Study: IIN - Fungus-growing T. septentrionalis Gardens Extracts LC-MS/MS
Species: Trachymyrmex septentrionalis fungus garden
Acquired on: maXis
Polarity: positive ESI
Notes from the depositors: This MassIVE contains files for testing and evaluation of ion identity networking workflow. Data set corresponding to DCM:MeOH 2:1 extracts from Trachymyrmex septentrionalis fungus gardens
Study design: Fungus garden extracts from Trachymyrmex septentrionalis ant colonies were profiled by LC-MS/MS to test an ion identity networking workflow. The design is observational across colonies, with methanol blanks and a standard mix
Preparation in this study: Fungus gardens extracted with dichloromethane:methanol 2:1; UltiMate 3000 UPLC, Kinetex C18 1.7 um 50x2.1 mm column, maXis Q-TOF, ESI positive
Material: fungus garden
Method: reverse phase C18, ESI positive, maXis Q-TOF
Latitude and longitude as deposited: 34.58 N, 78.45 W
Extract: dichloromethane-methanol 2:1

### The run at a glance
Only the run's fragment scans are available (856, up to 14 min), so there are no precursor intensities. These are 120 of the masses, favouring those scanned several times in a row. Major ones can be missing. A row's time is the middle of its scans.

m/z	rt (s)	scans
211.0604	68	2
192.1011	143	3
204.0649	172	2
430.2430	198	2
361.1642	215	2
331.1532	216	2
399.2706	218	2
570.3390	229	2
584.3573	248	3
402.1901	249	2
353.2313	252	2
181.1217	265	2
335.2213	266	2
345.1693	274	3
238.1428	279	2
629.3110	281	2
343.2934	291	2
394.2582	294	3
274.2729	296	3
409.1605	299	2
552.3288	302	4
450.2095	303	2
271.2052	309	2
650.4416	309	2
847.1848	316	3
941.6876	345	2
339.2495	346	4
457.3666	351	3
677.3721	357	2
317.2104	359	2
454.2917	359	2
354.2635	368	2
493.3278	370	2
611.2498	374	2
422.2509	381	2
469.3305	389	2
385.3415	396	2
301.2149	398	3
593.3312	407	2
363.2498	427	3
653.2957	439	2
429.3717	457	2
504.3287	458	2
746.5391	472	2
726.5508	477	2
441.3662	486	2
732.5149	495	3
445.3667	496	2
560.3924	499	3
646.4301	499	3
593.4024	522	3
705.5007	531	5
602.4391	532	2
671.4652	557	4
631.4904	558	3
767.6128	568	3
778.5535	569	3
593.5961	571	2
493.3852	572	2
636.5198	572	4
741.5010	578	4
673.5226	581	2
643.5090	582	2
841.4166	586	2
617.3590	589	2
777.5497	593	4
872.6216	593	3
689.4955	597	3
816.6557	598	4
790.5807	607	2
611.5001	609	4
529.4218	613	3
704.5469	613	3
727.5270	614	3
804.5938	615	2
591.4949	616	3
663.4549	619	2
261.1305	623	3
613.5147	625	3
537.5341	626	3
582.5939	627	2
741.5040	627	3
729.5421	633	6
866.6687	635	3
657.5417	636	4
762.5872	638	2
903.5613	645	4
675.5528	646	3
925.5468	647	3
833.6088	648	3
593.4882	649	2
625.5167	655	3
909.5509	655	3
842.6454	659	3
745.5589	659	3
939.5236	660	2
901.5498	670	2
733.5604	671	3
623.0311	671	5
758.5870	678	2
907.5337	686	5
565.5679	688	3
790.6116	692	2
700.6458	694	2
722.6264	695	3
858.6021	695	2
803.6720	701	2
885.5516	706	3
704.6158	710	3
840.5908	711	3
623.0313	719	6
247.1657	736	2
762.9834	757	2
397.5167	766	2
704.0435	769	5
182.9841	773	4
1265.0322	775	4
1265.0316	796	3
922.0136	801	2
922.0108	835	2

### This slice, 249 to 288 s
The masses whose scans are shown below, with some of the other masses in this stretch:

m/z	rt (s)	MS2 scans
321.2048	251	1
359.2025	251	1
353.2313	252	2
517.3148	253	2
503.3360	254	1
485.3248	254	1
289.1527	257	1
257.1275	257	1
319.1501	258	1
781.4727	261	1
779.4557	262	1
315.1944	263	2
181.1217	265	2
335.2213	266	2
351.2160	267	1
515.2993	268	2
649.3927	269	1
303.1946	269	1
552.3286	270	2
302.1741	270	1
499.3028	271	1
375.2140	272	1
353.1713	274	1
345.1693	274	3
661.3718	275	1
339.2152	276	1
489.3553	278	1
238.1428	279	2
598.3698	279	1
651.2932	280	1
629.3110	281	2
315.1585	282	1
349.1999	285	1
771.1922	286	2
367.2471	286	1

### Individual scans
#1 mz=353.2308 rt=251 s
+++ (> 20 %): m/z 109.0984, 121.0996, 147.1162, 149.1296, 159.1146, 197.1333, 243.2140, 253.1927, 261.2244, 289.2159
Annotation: Ion C20H33O5+, likely [M+H]+ of C20H32O5; structure open. Much of the strong signal is not assigned to this ion.

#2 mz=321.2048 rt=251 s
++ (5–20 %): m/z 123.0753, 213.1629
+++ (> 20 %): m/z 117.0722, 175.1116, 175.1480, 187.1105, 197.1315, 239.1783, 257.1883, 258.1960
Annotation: The ion is C19H29O4+. Much of the strong signal is not assigned to this ion.

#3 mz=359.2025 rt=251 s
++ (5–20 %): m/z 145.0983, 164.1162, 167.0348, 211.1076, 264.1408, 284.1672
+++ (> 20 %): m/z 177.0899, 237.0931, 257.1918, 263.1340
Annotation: No confident formula. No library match.

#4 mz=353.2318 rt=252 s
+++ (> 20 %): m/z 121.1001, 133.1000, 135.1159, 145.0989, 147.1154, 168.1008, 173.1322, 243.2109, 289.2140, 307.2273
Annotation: The ion is C20H33O5+.
Peaks: 307.2273 C19H31O3+ loss of CH2O2 | 289.2140 C19H29O2+ loss of CH2O2 + H2O | 243.2109 C18H27+ loss of C2H6O5 | 173.1322 C13H17+ loss of C7H16O5 | 147.1154 C11H15+ | 135.1159 C10H15+ | 133.1000 C10H13+ | 121.1001 C9H13+

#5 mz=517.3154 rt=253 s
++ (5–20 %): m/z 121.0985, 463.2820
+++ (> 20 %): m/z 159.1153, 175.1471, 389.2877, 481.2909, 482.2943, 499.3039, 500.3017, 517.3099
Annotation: Precursor loses H2O to 499.3039, 3 H2O to 463.2820. No confident formula. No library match.

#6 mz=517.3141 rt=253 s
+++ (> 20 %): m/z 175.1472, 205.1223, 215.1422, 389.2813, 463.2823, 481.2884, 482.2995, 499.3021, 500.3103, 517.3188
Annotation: Ion formula probably C30H45O7+.

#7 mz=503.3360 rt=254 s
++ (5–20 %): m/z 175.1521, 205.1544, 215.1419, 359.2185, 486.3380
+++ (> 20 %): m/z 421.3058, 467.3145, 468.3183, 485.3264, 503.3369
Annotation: The ion is C30H47O6+.
Peaks: 503.3369 C30H47O6+ (precursor) | 485.3264 C30H45O5+ loss of H2O | 467.3145 C30H43O4+ loss of 2 H2O | 359.2185 C22H31O4+ loss of C8H16O2 | 215.1419 C15H19O+
Candidates for C30H46O6 [M+H]+, with the chance of each: 0.07 3,6,19-Trihydroxy-23-oxo-12-ursen-28-oic acid, CC1CCC2(C(=O)O)CCC3(C)C(=CCC4C5(C)CCC(O)C(C)(C=O)C5C(O)CC43C)C2C1(C)O | 0.05 CC1CCC2(C(=O)O)CCC3(C)C(=CC(=O)C4C5(C)CC(O)C(O)C(C)(C)C5CCC43C)C2C1(C)O | 0.04 3beta,7beta,15alpha,24-tetrahydroxyolean-12-ene-11,22-dione, CC1(C)CC(=O)C2(C)CC(O)C3(C)C(=CC(=O)C4C5(C)CCC(O)C(C)(CO)C5CC(O)C43C)C2C1 | 0.03 CC1CCC2(C(=O)O)CCC3(C)C(=CC(=O)C4C5(C)CCC(O)C(C)(CO)C5CCC43C)C2C1(C)O | 0.81 other

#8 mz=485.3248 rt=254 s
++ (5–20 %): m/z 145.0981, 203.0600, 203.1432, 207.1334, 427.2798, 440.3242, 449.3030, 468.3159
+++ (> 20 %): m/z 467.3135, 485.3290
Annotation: The ion is C30H45O5+. This ion alone may not settle the call.

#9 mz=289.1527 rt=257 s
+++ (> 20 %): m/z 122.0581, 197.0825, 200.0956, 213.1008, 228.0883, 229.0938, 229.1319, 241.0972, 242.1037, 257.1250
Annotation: Precursor loses CH4O to 257.1250, C2H4O2 to 229.1319. No confident formula. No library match.

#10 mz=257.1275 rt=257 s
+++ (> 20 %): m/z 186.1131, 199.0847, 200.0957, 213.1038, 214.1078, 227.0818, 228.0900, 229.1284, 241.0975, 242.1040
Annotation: Ion formula probably C15H17N2O2+.
Peaks: 241.0975 C14H13N2O2+ loss of CH4 | 227.0818 C13H11N2O2+ loss of C2H6 | 213.1038 C13H13N2O+ loss of C2H4O

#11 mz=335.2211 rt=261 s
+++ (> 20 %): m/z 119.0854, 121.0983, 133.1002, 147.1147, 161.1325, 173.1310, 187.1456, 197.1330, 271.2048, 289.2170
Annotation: Ion C20H31O4+, likely [M+H]+ of C20H30O4; structure open.

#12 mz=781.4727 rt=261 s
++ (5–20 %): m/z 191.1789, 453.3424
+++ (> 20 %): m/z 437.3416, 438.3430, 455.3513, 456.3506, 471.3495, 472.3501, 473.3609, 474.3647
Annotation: Ion C42H69O13+, likely [M+H]+ of C42H68O13; structure open.
Peaks: 473.3609 C30H49O4+ | 471.3495 C30H47O4+ | 455.3513 C30H47O3+ | 453.3424 C23H49O8+ | 437.3416 C30H45O2+ | 191.1789 C14H23+

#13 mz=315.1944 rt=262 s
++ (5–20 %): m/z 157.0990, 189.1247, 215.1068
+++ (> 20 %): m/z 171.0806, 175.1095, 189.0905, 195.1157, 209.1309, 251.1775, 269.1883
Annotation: The ion is C20H27O3+.
Peaks: 269.1883 C19H25O+ loss of CH2O2 | 251.1775 C19H23+ loss of CH2O2 + H2O | 215.1068 C14H15O2+ loss of C6H12O | 209.1309 C16H17+ loss of C4H10O3 | 195.1157 C15H15+ loss of C5H12O3 | 189.0905 C12H13O2+ loss of C8H14O | 171.0806 C12H11O+ loss of C8H16O2
Candidates for C20H28O4 [M+H-H2O]+, with the chance of each: 0.21 CC(C)(O)c1ccc2c(c1)C(O)CC1C(C)(C(=O)O)CCCC21C | 0.79 other

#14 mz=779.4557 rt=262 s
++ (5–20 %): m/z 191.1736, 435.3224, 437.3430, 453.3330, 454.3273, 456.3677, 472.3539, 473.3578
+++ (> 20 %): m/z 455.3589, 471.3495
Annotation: Ion formula probably C42H67O13+.
Peaks: 471.3495 C30H47O4+ | 453.3330 C30H45O3+ | 437.3430 C30H45O2+ | 435.3224 C30H43O2+

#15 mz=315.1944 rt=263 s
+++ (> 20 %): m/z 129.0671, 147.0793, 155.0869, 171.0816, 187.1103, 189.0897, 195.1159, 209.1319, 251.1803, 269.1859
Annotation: The ion is C20H27O3+.
Peaks: 251.1803 C19H23+ loss of CH2O2 + H2O | 209.1319 C16H17+ loss of C4H10O3 | 195.1159 C15H15+ loss of C5H12O3 | 189.0897 C12H13O2+ loss of C8H14O | 187.1103 C13H15O+ loss of C7H12O2 | 171.0816 C12H11O+ loss of C8H16O2 | 147.0793 C10H11O+ loss of C10H16O2

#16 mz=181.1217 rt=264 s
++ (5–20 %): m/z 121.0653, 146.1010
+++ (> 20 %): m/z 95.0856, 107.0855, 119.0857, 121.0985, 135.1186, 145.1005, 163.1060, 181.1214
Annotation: The ion is C11H17O2+. This scan alone may not settle the call.

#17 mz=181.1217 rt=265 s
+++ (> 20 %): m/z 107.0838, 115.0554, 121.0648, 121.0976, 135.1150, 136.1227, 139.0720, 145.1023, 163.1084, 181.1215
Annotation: The ion is C11H17O2+. This scan alone may not settle the call.

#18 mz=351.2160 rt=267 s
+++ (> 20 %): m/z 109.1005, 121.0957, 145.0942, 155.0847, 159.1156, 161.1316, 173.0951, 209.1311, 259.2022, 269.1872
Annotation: Ion C20H31O5+, likely [M+H]+ of C20H30O5; structure open. Much of the strong signal is not assigned to this ion.

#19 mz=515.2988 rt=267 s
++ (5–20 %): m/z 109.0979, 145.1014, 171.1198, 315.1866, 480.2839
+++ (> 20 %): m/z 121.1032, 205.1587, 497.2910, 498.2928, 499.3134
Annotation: The ion is C30H43O7+.

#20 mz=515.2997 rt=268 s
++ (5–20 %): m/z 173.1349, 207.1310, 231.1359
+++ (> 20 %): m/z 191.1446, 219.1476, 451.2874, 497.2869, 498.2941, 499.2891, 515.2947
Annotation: Ion formula probably C30H43O7+.

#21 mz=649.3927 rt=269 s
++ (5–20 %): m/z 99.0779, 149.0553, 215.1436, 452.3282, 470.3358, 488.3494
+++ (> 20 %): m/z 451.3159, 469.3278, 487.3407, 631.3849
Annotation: Ion formula probably C36H57O10+.
Peaks: 631.3849 C36H55O9+ loss of H2O | 487.3407 C30H47O5+ loss of C6H10O5 | 469.3278 C30H45O4+ loss of C6H12O6 | 215.1436 C15H19O+

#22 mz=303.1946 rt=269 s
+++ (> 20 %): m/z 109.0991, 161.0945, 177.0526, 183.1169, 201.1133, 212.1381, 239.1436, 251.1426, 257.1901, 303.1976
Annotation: The ion is C19H27O3+.

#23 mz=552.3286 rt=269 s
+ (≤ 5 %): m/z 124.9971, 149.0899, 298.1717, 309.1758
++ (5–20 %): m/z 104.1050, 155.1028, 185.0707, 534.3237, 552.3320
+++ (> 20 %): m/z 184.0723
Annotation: A weak lead: LPC 18:2;O2, C26H50NO9P, [M+H]+.
Peaks: 552.3320 C26H51NO9P+ (precursor) | 184.0723 C5H15NO4P+

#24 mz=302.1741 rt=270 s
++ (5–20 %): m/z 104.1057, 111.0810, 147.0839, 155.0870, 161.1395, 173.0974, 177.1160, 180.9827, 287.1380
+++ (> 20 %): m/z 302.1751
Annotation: Ion formula probably C18H24NO3+.

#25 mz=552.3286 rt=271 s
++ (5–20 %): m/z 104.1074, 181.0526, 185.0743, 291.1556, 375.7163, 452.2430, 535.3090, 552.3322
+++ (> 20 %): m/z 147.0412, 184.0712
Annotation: The ion is C26H51NO9P+. This scan alone may not settle the call.

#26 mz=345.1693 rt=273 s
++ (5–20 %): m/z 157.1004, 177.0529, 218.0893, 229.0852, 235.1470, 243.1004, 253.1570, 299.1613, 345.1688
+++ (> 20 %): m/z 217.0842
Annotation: Ion C20H25O5+, likely [M+H]+ of C20H24O5; structure open. Likely class: Prenol lipids.
Peaks: 345.1688 C20H25O5+ (precursor) | 253.1570 C18H21O+ loss of C2H4O4 | 243.1004 C15H15O3+ loss of C5H10O2 | 235.1470 C18H19+ loss of C2H6O5 | 229.0852 C14H13O3+ loss of C6H12O2 | 217.0842 C13H13O3+ loss of C7H12O2 | 157.1004 C12H13+ loss of C8H12O5
Candidates for C20H24O5 [M+H]+, with the chance of each: 0.19 CC(C(=O)O)c1ccc2c(c1)C(=O)CC1C(C)(C(=O)O)CCCC21C (in silico) | 0.05 CC1(C(=O)O)CCCC2(C)C3=C(CCC12)C(=O)C1=C(CC3)C(=O)OC1 | 0.76 other

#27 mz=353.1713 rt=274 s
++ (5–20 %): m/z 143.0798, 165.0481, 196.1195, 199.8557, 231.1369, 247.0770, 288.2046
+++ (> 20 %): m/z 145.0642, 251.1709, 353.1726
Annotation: The ion is C20H26NaO4+. This ion alone may not settle the call. Much of the strong signal is not assigned to this ion.

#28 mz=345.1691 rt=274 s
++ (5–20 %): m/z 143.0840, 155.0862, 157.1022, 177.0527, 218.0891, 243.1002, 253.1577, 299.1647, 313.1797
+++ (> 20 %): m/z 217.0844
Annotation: Ion C20H25O5+, likely [M+H]+ of C20H24O5; structure open.
Peaks: 299.1647 C19H23O3+ loss of CH2O2 | 253.1577 C18H21O+ loss of C2H4O4 | 243.1002 C15H15O3+ loss of C5H10O2 | 217.0844 C13H13O3+ loss of C7H12O2 | 157.1022 C12H13+ loss of C8H12O5 | 155.0862 C12H11+ loss of C8H14O5
Candidates for C20H24O5 [M+H]+, with the chance of each: 0.19 CC(C(=O)O)c1ccc2c(c1)C(=O)CC1C(C)(C(=O)O)CCCC21C (in silico) | 0.05 CC1(C(=O)O)CCCC2(C)C3=C(CCC12)C(=O)C1=C(CC3)C(=O)OC1 | 0.76 other

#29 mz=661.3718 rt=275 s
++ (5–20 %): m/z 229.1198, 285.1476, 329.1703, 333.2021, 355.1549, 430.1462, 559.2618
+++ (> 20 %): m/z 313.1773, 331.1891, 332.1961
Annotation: Ion formula probably C40H53O8+.
Peaks: 355.1549 C21H23O5+ | 331.1891 C20H27O4+ | 313.1773 C20H25O3+ | 285.1476 C18H21O3+

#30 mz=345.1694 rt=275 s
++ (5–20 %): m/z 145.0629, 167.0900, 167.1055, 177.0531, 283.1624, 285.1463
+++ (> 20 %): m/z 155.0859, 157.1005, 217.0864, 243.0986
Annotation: The ion is C20H25O5+.
Peaks: 285.1463 C18H21O3+ loss of C2H4O2 | 217.0864 C13H13O3+ loss of C7H12O2 | 177.0531 C10H9O3+ loss of C10H16O2 | 167.1055 C10H15O2+ loss of C10H10O3 | 167.0900 C6H15O5+ loss of C14H10 | 157.1005 C12H13+ loss of C8H12O5 | 155.0859 C12H11+ loss of C8H14O5

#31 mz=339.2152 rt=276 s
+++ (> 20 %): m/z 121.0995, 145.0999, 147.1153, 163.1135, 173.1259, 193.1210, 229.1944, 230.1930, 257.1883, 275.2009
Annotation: Ion formula probably C19H31O5+.

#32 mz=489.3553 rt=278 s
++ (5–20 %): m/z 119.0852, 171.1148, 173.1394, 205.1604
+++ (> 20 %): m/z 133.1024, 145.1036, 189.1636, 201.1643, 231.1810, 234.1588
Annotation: Fragments with one fitting formula: 119.0852 C9H11+. No confident formula. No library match.

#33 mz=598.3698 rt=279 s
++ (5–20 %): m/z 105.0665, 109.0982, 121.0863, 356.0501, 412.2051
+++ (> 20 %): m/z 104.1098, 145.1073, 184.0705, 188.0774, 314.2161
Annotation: Fragments with one fitting formula: 145.1073 C5H13N4O+, 121.0863 C5H13O3+. No confident formula. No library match.

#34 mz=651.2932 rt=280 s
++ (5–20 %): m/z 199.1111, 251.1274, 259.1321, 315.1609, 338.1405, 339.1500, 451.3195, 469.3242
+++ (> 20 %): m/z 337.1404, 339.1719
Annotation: [2M+Na]+ of C19H22O4; best candidate, uncertain: CC(=O)c1ccc2c(c1)C(=O)CC1C(C)(C(=O)O)CCCC21C. This ion alone may not settle the call.
Peaks: 315.1609 C19H23O4+ | 251.1274 C14H19O4+ | 199.1111 C14H15O+

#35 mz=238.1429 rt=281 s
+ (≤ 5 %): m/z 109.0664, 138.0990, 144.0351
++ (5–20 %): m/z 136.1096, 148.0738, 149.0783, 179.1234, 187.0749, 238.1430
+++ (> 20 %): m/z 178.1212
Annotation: Ion C13H20NO3+, likely [M+H]+ of C13H19NO3; structure open. This scan alone may not settle the call.
Peaks: 238.1430 C13H20NO3+ (precursor) | 178.1212 C11H16NO+ loss of C2H4O2

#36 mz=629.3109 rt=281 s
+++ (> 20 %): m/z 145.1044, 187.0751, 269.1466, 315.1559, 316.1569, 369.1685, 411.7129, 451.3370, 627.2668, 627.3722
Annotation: Comes out with scan 34, and the two masses fit one molecule, C19H22O4, as [2M+Na]+ there and [2M+H]+ here. So this ion is probably C38H45O8+.

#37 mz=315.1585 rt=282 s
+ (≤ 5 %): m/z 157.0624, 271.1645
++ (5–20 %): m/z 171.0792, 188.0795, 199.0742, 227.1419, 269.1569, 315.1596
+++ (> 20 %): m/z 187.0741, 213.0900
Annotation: Appears at about the same time as scan 34, and the two masses fit one molecule, C19H22O4, as [2M+Na]+ there and [M+H]+ here. [M+H]+ of C19H22O4; best candidate, uncertain: CC(=O)c1ccc2c(c1)C(=O)CC1C(C)(C(=O)O)CCCC21C.
Peaks: 315.1596 C19H23O4+ (precursor) | 227.1419 C16H19O+ loss of C3H4O3 | 213.0900 C14H13O2+ loss of C5H10O2 | 199.0742 C13H11O2+ loss of C6H12O2 | 187.0741 C12H11O2+ loss of C7H12O2 | 171.0792 C12H11O+ loss of C7H12O3
Candidates for C19H22O4 [M+H]+, with the chance of each: 0.59 CC(=O)c1ccc2c(c1)C(=O)CC1C(C)(C(=O)O)CCCC21C | 0.41 other

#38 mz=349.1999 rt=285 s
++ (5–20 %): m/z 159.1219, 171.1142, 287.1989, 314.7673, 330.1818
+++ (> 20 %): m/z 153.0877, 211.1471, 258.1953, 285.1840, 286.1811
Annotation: Ion C20H29O5+, likely [M+H]+ of C20H28O5; structure open.

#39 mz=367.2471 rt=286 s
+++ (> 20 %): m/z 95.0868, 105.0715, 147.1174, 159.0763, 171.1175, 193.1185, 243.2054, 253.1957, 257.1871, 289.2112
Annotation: Ion formula probably C21H35O5+. Much of the strong signal is not assigned to this ion.

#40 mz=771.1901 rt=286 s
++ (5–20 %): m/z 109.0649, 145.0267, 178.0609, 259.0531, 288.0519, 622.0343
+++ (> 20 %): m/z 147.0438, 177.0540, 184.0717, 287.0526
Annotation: Ion formula probably C40H35O16+.
Peaks: 287.0526 C15H11O6+ | 177.0540 C10H9O3+ | 147.0438 C9H7O2+ | 109.0649 C7H9O+
Candidates for C40H34O16 [M+H]+, with the chance of each: 0.15 COc1cc(C=CC(=O)OCC2OC(Oc3c(-c4ccc(O)cc4)oc4cc(O)cc(O)c4c3=O)C(O)C(OC(=O)C=Cc3ccc(O)cc3)C2O)ccc1O | 0.04 COc1cc(C=CC(=O)OC2C(O)C(COC(=O)C=Cc3ccc(O)cc3)OC(Oc3c(-c4ccc(O)cc4)oc4cc(O)cc(O)c4c3=O)C2O)ccc1O | 0.81 other

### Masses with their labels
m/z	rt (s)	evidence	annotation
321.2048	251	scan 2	probably C19H29O4+ (the spectrum may be mixed)
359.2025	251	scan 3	unassigned
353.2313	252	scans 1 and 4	probably C20H32O5 [M+H]+ (the spectrum may be mixed)
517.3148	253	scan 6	tentatively C30H45O7+
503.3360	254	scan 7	C30H47O6+
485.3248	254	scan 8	probably C30H45O5+
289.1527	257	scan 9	unassigned
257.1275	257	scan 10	tentatively C15H17N2O2+
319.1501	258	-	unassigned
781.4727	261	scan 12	probably C42H68O13 [M+H]+
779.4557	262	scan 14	tentatively C42H67O13+
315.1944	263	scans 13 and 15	C20H27O3+
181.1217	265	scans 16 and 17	probably C11H17O2+
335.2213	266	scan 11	probably C20H30O4 [M+H]+
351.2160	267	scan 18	probably C20H30O5 [M+H]+ (the spectrum may be mixed)
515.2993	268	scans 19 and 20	probably C30H43O7+
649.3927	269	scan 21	tentatively C36H57O10+
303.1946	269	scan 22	probably C19H27O3+
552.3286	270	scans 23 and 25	tentatively LPC 18:2;O2, C26H50NO9P [M+H]+
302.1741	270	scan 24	tentatively C18H24NO3+
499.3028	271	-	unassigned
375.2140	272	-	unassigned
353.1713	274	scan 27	probably C20H26NaO4+ (the spectrum may be mixed)
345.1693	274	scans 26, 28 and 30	probably C20H24O5 [M+H]+
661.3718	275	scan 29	tentatively C40H53O8+
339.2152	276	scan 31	tentatively C19H31O5+
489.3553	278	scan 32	unassigned
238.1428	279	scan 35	probably C13H19NO3 [M+H]+
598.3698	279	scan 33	unassigned
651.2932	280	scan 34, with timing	probably [2M+Na]+ of the molecule that gives 315.1585 (tentatively CC(=O)c1ccc2c(c1)C(=O)CC1C(C)(C(=O)O)CCCC21C)
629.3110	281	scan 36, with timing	probably [2M+H]+ of the molecule that gives 315.1585 (tentatively CC(=O)c1ccc2c(c1)C(=O)CC1C(C)(C(=O)O)CCCC21C)
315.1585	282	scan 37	tentatively CC(=O)c1ccc2c(c1)C(=O)CC1C(C)(C(=O)O)CCCC21C, C19H22O4 [M+H]+
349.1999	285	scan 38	probably C20H28O5 [M+H]+
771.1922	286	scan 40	tentatively C40H35O16+
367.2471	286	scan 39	tentatively C21H35O5+ (the spectrum may be mixed)

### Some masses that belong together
- At 282 s, 3 masses probably come from one molecule, tentatively CC(=O)c1ccc2c(c1)C(=O)CC1C(C)(C(=O)O)CCCC21C (C19H22O4): 315.1585 [M+H]+, 629.3110 [2M+H]+ and 651.2932 [2M+Na]+.